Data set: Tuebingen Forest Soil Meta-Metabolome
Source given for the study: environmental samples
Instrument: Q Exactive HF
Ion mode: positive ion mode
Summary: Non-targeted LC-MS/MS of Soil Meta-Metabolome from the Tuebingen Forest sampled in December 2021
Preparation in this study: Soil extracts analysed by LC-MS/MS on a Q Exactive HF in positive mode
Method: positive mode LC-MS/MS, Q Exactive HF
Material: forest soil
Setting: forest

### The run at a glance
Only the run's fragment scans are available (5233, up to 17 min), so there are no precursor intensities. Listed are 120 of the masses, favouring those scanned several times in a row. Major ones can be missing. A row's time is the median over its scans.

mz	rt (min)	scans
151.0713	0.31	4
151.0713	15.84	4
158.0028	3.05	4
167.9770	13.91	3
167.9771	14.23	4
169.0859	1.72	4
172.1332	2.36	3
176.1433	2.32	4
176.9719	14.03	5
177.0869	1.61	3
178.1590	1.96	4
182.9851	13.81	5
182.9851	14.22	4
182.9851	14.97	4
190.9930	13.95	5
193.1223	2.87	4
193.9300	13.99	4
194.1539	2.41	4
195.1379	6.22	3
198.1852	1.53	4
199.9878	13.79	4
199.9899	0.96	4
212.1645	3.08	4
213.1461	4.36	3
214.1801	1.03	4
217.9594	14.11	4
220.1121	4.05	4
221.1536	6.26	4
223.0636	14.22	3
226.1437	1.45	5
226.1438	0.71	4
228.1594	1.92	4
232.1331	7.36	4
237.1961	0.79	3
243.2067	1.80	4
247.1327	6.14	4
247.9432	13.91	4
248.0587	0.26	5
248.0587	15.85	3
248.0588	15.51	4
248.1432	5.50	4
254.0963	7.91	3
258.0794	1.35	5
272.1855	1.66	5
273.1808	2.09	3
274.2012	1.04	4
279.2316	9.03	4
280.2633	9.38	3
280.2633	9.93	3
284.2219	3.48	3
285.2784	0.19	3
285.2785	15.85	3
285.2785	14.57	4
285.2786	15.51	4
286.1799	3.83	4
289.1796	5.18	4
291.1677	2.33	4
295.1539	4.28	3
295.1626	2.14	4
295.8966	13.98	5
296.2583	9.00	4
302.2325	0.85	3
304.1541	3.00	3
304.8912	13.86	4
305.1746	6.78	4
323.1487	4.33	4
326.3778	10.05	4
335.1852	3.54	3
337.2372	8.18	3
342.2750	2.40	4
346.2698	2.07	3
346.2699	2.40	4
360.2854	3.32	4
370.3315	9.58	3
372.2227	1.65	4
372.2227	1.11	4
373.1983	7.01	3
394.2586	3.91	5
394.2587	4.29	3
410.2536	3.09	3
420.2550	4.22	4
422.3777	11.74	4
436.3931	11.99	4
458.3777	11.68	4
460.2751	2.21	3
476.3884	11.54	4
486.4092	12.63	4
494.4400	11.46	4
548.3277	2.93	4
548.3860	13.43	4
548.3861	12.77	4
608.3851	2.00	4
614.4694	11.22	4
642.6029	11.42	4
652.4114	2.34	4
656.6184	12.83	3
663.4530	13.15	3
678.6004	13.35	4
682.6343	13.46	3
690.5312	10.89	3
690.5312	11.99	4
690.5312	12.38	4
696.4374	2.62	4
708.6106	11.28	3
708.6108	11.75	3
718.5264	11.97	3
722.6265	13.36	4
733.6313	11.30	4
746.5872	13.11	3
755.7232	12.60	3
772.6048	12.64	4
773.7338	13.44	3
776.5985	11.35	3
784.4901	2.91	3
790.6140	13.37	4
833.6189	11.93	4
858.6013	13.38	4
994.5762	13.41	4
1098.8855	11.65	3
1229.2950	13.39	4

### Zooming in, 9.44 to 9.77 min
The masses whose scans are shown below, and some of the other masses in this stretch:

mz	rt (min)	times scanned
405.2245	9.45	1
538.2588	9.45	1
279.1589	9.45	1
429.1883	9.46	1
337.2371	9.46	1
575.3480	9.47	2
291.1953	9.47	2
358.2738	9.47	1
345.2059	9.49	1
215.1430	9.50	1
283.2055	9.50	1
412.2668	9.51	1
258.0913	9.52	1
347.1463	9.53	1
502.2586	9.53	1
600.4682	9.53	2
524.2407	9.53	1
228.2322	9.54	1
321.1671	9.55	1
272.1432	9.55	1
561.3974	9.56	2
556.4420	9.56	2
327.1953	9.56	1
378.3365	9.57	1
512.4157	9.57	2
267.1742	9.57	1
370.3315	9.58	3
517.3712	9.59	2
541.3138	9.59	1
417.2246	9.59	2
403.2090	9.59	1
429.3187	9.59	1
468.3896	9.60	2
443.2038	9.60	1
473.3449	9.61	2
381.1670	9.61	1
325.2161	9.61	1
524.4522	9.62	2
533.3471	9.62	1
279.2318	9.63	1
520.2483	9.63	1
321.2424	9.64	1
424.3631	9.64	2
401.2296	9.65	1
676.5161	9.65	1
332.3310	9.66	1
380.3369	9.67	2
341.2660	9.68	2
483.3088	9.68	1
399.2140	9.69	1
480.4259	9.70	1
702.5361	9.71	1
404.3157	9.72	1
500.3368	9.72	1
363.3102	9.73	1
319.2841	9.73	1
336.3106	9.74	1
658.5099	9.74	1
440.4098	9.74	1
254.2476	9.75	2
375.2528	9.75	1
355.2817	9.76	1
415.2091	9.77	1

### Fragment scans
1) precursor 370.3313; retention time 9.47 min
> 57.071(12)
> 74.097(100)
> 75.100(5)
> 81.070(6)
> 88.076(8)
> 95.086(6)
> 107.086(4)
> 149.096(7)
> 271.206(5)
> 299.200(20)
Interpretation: Composition C22H44NO3+; not identified further. Confidence 1.00.
Peak assignments: 57.071 = C4H9+; 81.070 = C6H9+; 95.086 = C7H11+; 107.086 = C8H11+; 149.096 = C10H13O+

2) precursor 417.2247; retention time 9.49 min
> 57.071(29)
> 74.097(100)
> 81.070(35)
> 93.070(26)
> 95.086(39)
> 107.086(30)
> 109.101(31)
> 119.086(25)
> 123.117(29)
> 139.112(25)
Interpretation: Likely formula C22H34O6 ([M+Na]+, ion C22H34NaO6+). Confidence 0.78.
Peak assignments: 57.071 = C4H9+; 81.070 = C6H9+; 93.070 = C7H9+; 95.086 = C7H11+; 107.086 = C8H11+; 109.101 = C8H13+; 119.086 = C9H11+; 123.117 = C9H15+; 139.112 = C9H15O+

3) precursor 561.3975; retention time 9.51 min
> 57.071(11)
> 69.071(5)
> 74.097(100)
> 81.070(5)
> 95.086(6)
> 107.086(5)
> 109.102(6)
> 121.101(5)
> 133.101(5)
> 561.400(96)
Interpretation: Tentative composition C28H58NaO9+. Another ion of the same compound would help confirm this.

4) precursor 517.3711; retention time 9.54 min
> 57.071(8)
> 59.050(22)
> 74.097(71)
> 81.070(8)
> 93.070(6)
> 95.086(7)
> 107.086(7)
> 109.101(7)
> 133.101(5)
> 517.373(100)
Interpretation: Composition C26H54NaO8+; not identified further. Another ion of the same compound would help confirm this.

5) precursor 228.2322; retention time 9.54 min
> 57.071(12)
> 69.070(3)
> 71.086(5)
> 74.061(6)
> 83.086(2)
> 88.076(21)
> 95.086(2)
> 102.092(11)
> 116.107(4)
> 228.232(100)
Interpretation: Tetradecanamide, CCCCCCCCCCCCCC(N)=O or a close isomer (C14H29NO, [M+H]+). Confidence 0.91.
Peak assignments: 57.071 = C4H9+; 69.070 = C5H9+; 71.086 = C5H11+; 74.061 = C3H8NO+; 83.086 = C6H11+; 88.076 = C4H10NO+; 95.086 = C7H11+; 102.092 = C5H12NO+; 116.107 = C6H14NO+; 228.232 = C14H30NO+ precursor

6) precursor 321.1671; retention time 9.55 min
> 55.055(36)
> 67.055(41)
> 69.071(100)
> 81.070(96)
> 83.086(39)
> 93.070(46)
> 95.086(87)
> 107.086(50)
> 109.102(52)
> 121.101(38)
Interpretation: Likely formula C16H26O5 ([M+Na]+, ion C16H26NaO5+). Confidence 0.89.
Peak assignments: 55.055 = C4H7+; 67.055 = C5H7+; 69.071 = C5H9+; 81.070 = C6H9+; 83.086 = C6H11+; 93.070 = C7H9+; 95.086 = C7H11+; 107.086 = C8H11+; 109.102 = C8H13+
Candidates for C16H26O5 [M+Na]+, with the chance of each: 0.10 CC1CCC2C(C)C(O)OC3OC4(C)CCC1C32COO4; 0.06 Artemether, COC1OC2OC3(C)CCC4C(C)CCC(C1C)C24OO3; 0.84 something else

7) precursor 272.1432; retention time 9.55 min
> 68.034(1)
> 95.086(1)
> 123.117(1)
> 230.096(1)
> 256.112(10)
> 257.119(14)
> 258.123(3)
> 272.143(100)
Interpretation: Likely formula C20H17N ([M+H]+, ion C20H18N+).

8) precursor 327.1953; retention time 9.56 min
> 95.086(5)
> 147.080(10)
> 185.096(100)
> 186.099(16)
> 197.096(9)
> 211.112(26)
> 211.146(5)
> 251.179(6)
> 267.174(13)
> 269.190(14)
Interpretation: Composition C21H27O3+; not identified further. Confidence 1.00.
Peak assignments: 95.086 = C7H11+; 147.080 = C10H11O+; 185.096 = C13H13O+; 197.096 = C14H13O+; 211.112 = C15H15O+; 251.179 = C19H23+; 267.174 = C19H23O+; 269.190 = C19H25O+

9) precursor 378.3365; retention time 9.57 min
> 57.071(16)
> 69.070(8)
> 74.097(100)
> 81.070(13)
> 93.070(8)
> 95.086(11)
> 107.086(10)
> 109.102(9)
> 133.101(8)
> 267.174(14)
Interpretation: Composition C24H44NO2+; not identified further. Confidence 1.00.
Peak assignments: 57.071 = C4H9+; 69.070 = C5H9+; 81.070 = C6H9+; 93.070 = C7H9+; 95.086 = C7H11+; 107.086 = C8H11+; 109.102 = C8H13+

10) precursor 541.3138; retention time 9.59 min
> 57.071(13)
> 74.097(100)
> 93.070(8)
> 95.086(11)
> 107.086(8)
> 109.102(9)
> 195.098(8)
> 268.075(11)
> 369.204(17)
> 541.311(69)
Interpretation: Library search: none. No formula scored well. Fragments with one fitting formula: 109.102 C8H13+, 107.086 C8H11+, 95.086 C7H11+, 93.070 C7H9+, 74.097 C4H12N+.

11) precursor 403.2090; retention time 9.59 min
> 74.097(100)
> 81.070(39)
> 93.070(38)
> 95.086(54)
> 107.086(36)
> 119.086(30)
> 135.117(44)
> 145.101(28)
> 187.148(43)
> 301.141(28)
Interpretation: Likely formula C21H32O6 ([M+Na]+, ion C21H32NaO6+). A better scan would help confirm this. Confidence 0.74.
Peak assignments: 81.070 = C6H9+; 93.070 = C7H9+; 95.086 = C7H11+; 107.086 = C8H11+; 119.086 = C9H11+; 135.117 = C10H15+; 187.148 = C14H19+; 301.141 = C16H22NaO4+

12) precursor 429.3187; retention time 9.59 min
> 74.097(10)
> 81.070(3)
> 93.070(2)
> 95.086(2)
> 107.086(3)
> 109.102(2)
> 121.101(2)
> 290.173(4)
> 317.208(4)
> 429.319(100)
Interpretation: Tentative composition C22H46NaO6+. Another ion of the same compound would help confirm this. Confidence 0.80.
Peak assignments: 81.070 = C6H9+; 93.070 = C7H9+; 95.086 = C7H11+; 107.086 = C8H11+; 109.102 = C8H13+; 429.319 = C22H46NaO6+ precursor

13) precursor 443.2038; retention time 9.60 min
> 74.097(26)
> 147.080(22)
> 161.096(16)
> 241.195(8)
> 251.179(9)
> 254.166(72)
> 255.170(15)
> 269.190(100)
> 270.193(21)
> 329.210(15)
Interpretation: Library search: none. No formula scored well. Fragments with one fitting formula: 161.096 C11H13O+, 147.080 C10H11O+, 74.097 C4H12N+.

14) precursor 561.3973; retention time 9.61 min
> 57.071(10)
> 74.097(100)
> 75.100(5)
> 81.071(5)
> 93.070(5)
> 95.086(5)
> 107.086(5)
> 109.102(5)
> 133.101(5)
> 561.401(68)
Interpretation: Tentative composition C28H58NaO9+. Another ion of the same compound would help confirm this. Some main peaks are unassigned, so the spectrum may be mixed.

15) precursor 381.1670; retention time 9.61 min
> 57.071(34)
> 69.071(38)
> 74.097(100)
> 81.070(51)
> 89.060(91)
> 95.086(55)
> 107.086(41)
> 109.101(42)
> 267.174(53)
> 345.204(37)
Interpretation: Tentative composition C21H26NaO5+. Confidence 0.58.
Peak assignments: 57.071 = C4H9+; 69.071 = C5H9+; 81.070 = C6H9+; 95.086 = C7H11+; 107.086 = C8H11+; 109.101 = C8H13+; 267.174 = C19H23O+

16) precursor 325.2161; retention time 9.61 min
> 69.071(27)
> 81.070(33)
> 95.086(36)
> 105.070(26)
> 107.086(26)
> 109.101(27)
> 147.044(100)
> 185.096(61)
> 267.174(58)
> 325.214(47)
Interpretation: Composition C22H29O2+; not identified further. Confidence 0.95.
Peak assignments: 69.071 = C5H9+; 81.070 = C6H9+; 95.086 = C7H11+; 105.070 = C8H9+; 107.086 = C8H11+; 109.101 = C8H13+; 147.044 = C9H7O2+; 185.096 = C13H13O+; 267.174 = C19H23O+; 325.214 = C22H29O2+ precursor

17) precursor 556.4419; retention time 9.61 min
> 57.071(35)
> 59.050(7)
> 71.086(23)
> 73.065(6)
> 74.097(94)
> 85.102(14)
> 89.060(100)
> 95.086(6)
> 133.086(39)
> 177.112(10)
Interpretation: Tentative composition C28H62NO9+. A better scan would help confirm this. Confidence 0.84.
Peak assignments: 57.071 = C4H9+; 59.050 = C3H7O+; 71.086 = C5H11+; 73.065 = C4H9O+; 85.102 = C6H13+; 89.060 = C4H9O2+; 95.086 = C7H11+; 177.112 = C8H17O4+

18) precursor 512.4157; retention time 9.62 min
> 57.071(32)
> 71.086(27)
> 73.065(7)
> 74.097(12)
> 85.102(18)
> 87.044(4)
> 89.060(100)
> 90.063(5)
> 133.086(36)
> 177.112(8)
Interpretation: [M+NH4]+ of C26H54O8; a weak lead is Dodecylheptaglycol, CCCCCCCCCCCCOCCOCCOCCOCCOCCOCCOCCO or something close to it. Confidence 0.53. Likely class: Organooxygen compounds.
Peak assignments: 57.071 = C4H9+; 71.086 = C5H11+; 73.065 = C4H9O+; 85.102 = C6H13+; 89.060 = C4H9O2+; 177.112 = C8H17O4+

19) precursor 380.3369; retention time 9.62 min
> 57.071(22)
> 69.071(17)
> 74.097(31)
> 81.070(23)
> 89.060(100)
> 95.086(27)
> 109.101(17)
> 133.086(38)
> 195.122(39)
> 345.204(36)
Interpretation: Tentative composition C20H46NO5+. Confidence 0.72.
Peak assignments: 57.071 = C4H9+; 69.071 = C5H9+; 81.070 = C6H9+; 95.086 = C7H11+; 109.101 = C8H13+; 195.122 = C8H19O5+

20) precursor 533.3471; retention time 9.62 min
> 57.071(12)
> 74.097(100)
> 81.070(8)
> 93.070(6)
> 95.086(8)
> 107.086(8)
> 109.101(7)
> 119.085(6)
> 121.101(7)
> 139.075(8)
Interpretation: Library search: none. No formula scored well. Fragments with one fitting formula: 119.085 C9H11+, 109.101 C8H13+, 107.086 C8H11+, 95.086 C7H11+, 93.070 C7H9+, 81.070 C6H9+, 74.097 C4H12N+.

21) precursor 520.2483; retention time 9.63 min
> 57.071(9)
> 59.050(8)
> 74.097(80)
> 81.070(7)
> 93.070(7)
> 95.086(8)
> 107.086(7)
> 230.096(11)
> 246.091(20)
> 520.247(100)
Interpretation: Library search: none. Tentative formulas, best first: C34H34NO4+, score 0.70. Under C34H34NO4+: assigned product ions: 246.091 C17H12NO+, 230.096 C17H12N+, 107.086 C8H11+, 95.086 C7H11+, 93.070 C7H9+, 81.070 C6H9+, 74.097 C4H12N+, 59.050 C3H7O+, 57.071 C4H9+.

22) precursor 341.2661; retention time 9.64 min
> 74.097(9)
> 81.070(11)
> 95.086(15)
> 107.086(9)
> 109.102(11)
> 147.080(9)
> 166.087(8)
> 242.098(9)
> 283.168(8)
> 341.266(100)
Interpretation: Tentative composition C18H38NaO4+. Another ion of the same compound would help confirm this.

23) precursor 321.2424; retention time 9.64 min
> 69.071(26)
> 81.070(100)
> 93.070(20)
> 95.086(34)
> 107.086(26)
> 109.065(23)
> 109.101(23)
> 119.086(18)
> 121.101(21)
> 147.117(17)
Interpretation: Likely formula C20H32O3 ([M+H]+, ion C20H33O3+). A better scan would help confirm this. Confidence 0.74.
Peak assignments: 69.071 = C5H9+; 81.070 = C6H9+; 93.070 = C7H9+; 95.086 = C7H11+; 107.086 = C8H11+; 109.065 = C7H9O+; 109.101 = C8H13+; 119.086 = C9H11+

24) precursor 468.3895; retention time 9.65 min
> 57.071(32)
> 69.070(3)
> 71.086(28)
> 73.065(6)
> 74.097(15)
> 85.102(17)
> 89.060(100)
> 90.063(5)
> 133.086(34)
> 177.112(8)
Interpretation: [M+NH4]+ of C24H50O7; a weak lead is Hexaethylene glycol monododecyl ether, CCCCCCCCCCCCOCCOCCOCCOCCOCCOCCO or something close to it. Confidence 0.56. Likely class: Organooxygen compounds.
Peak assignments: 57.071 = C4H9+; 71.086 = C5H11+; 73.065 = C4H9O+; 85.102 = C6H13+

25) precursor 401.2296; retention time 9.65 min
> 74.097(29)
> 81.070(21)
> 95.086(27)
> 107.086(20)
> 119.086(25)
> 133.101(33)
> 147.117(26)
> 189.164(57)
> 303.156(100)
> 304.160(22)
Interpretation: Likely formula C22H34O5 ([M+Na]+, ion C22H34NaO5+). Confidence 0.85.
Peak assignments: 81.070 = C6H9+; 95.086 = C7H11+; 107.086 = C8H11+; 119.086 = C9H11+; 189.164 = C14H21+; 303.156 = C16H24NaO4+

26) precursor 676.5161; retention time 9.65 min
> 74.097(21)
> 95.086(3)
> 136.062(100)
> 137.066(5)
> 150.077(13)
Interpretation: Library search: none. No formula scored well. Fragments with one fitting formula: 150.077 C6H8N5+, 136.062 C5H6N5+, 74.097 C4H12N+. Possible markers: 136.062 (protonated adenine).

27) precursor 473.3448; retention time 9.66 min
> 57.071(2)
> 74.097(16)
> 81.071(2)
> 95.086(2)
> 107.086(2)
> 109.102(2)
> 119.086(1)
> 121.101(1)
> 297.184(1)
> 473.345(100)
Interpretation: Appears at about the same time as scan 24, and together they fit one molecule, C24H50O7, as [M+NH4]+ there and [M+Na]+ here. So this ion is probably C24H50NaO7+.

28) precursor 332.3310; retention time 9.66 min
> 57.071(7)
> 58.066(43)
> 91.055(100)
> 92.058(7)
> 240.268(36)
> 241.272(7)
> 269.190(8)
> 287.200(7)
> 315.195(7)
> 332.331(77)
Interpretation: Likely Benzyl-dimethyl-tetradecylammonium, CCCCCCCCCCCCCC[N+](C)(C)Cc1ccccc1 or a close isomer (C23H42N, [M]+). Confidence 0.88. Likely class: Benzene and substituted derivatives.
Peak assignments: 57.071 = C4H9+; 58.066 = C3H8N+; 91.055 = C7H7+; 240.268 = C16H34N+; 332.331 = C23H42N+ precursor

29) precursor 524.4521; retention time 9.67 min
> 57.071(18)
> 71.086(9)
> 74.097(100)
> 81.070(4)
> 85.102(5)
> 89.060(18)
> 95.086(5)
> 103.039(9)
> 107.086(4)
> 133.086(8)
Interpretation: Composition C28H62NO7+; not identified further. Confidence 0.96. Likely class: Organooxygen compounds. A better scan would help confirm this.
Peak assignments: 57.071 = C4H9+; 71.086 = C5H11+; 81.070 = C6H9+; 85.102 = C6H13+; 95.086 = C7H11+; 103.039 = C4H7O3+; 107.086 = C8H11+

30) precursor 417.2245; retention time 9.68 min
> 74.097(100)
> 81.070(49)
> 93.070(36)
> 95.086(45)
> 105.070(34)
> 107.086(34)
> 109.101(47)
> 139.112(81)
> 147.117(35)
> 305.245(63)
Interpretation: Likely formula C22H34O6 ([M+Na]+, ion C22H34NaO6+). Confidence 0.77.
Peak assignments: 81.070 = C6H9+; 93.070 = C7H9+; 95.086 = C7H11+; 105.070 = C8H9+; 107.086 = C8H11+; 109.101 = C8H13+; 139.112 = C9H15O+

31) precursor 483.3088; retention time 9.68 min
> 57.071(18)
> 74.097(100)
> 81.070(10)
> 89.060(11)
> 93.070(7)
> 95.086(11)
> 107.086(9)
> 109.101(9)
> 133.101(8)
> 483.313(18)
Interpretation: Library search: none. No formula scored well. Fragments with one fitting formula: 109.101 C8H13+, 107.086 C8H11+, 95.086 C7H11+, 93.070 C7H9+, 89.060 C4H9O2+, 81.070 C6H9+, 74.097 C4H12N+.

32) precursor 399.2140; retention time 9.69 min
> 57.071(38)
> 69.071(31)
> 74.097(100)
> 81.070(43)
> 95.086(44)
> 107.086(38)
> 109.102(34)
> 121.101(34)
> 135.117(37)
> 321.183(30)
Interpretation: Likely formula C22H32O5 ([M+Na]+, ion C22H32NaO5+). Confidence 0.95.
Peak assignments: 57.071 = C4H9+; 69.071 = C5H9+; 81.070 = C6H9+; 95.086 = C7H11+; 107.086 = C8H11+; 109.102 = C8H13+; 135.117 = C10H15+; 321.183 = C20H26NaO2+

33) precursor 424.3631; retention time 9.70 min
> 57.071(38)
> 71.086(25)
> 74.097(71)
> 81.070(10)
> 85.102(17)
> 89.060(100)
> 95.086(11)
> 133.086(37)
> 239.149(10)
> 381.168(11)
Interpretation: Composition C22H50NO6+; not identified further. Confidence 0.98. Likely class: Organooxygen compounds.
Peak assignments: 57.071 = C4H9+; 71.086 = C5H11+; 81.070 = C6H9+; 85.102 = C6H13+; 95.086 = C7H11+; 239.149 = C10H23O6+

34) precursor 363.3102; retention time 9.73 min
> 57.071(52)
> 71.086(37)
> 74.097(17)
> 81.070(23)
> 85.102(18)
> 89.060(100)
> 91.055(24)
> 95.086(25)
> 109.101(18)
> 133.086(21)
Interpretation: [M+H]+ of C20H42O5; a weak lead is 3,6,9,12-Tetraoxatetracosan-1-ol, CCCCCCCCCCCCOCCOCCOCCOCCO or something close to it. Confidence 0.59. Likely class: Organooxygen compounds. A better scan would help confirm this.
Peak assignments: 57.071 = C4H9+; 71.086 = C5H11+; 81.070 = C6H9+; 85.102 = C6H13+; 91.055 = C7H7+; 95.086 = C7H11+; 109.101 = C8H13+

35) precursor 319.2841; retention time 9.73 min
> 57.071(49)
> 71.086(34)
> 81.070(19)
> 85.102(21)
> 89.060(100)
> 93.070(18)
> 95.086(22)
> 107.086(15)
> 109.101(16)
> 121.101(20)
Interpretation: Likely Triethylene Glycol Monododecyl Ether, CCCCCCCCCCCCOCCOCCOCCO or a close isomer (C18H38O4, [M+H]+). Confidence 0.76. Likely class: Organooxygen compounds.
Peak assignments: 57.071 = C4H9+; 71.086 = C5H11+; 81.070 = C6H9+; 85.102 = C6H13+; 93.070 = C7H9+; 95.086 = C7H11+; 107.086 = C8H11+; 109.101 = C8H13+

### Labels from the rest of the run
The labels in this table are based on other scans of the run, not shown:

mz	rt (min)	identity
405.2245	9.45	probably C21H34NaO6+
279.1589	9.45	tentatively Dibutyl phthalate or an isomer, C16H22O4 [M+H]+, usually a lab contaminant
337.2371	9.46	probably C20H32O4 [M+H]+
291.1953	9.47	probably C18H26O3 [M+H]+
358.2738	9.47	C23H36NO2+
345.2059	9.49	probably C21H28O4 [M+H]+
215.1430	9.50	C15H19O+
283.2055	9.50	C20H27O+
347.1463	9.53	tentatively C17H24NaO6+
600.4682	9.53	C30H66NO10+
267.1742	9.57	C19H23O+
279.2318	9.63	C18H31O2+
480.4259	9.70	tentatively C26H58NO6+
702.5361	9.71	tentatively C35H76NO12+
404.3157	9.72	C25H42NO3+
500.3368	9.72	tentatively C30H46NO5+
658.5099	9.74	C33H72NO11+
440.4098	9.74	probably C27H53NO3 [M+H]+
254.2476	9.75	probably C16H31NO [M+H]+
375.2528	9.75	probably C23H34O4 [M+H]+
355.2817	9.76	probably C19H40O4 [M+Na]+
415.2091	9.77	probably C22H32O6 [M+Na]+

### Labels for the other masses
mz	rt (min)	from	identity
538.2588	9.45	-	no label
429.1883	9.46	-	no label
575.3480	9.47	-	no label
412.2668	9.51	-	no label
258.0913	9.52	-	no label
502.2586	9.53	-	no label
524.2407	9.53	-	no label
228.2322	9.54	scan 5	Tetradecanamide or an isomer, C14H29NO [M+H]+, usually a lab contaminant
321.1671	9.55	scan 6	probably C16H26O5 [M+Na]+
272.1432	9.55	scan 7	probably C20H17N [M+H]+
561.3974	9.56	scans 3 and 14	tentatively C28H58NaO9+
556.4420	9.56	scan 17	tentatively C28H62NO9+
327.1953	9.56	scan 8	C21H27O3+
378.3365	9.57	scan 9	C24H44NO2+
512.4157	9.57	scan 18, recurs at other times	tentatively Dodecylheptaglycol or an isomer, C26H54O8 [M+NH4]+, usually a lab contaminant (perhaps background, or a peak's tail)
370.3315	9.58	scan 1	C22H44NO3+
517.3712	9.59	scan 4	probably C26H54NaO8+
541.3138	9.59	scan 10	no label
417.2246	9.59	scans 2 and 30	probably C22H34O6 [M+Na]+
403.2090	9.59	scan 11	probably C21H32O6 [M+Na]+
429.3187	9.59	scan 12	tentatively C22H46NaO6+
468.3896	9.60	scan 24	tentatively Hexaethylene glycol monododecyl ether or an isomer, C24H50O7 [M+NH4]+, usually a lab contaminant
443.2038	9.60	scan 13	no label
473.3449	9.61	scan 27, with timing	probably [M+Na]+ of the molecule that gives 468.3896 (tentatively Hexaethylene glycol monododecyl ether or an isomer), usually a lab contaminant
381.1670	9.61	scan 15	tentatively C21H26NaO5+
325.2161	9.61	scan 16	C22H29O2+
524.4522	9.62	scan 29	probably C28H62NO7+
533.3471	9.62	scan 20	no label
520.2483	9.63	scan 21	no label
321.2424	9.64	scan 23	probably C20H32O3 [M+H]+
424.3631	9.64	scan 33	C22H50NO6+
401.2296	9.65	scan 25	probably C22H34O5 [M+Na]+
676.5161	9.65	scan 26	no label
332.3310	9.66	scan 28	likely Benzyl-dimethyl-tetradecylammonium or an isomer, C23H42N [M]+, usually a lab contaminant
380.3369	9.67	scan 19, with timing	probably [M+NH4]+ of the molecule that gives 363.3102 (tentatively 3,6,9,12-Tetraoxatetracosan-1-ol or an isomer), usually a lab contaminant
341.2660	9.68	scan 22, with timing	probably [M+Na]+ of the molecule that gives 319.2841 (likely Triethylene Glycol Monododecyl Ether or an isomer), usually a lab contaminant
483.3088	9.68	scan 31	no label
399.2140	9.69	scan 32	probably C22H32O5 [M+Na]+
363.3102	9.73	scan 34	tentatively 3,6,9,12-Tetraoxatetracosan-1-ol or an isomer, C20H42O5 [M+H]+, usually a lab contaminant
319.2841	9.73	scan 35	likely Triethylene Glycol Monododecyl Ether or an isomer, C18H38O4 [M+H]+, usually a lab contaminant
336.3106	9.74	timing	probably [M+NH4]+ of the molecule that gives 319.2841 (likely Triethylene Glycol Monododecyl Ether or an isomer), usually a lab contaminant

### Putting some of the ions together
- At 9.60 min, 2 masses probably come from one molecule, tentatively Hexaethylene glycol monododecyl ether or an isomer (C24H50O7), usually a lab contaminant: 468.3896 [M+NH4]+ and 473.3449 [M+Na]+.
- At 9.73 min, 2 masses probably come from one molecule, tentatively 3,6,9,12-Tetraoxatetracosan-1-ol or an isomer (C20H42O5), usually a lab contaminant: 363.3102 [M+H]+ and 380.3369 [M+NH4]+.
- At 9.73 min, 3 masses probably come from one molecule, likely Triethylene Glycol Monododecyl Ether or an isomer (C18H38O4), usually a lab contaminant: 319.2841 [M+H]+, 341.2660 [M+Na]+ and 336.3106 [M+NH4]+.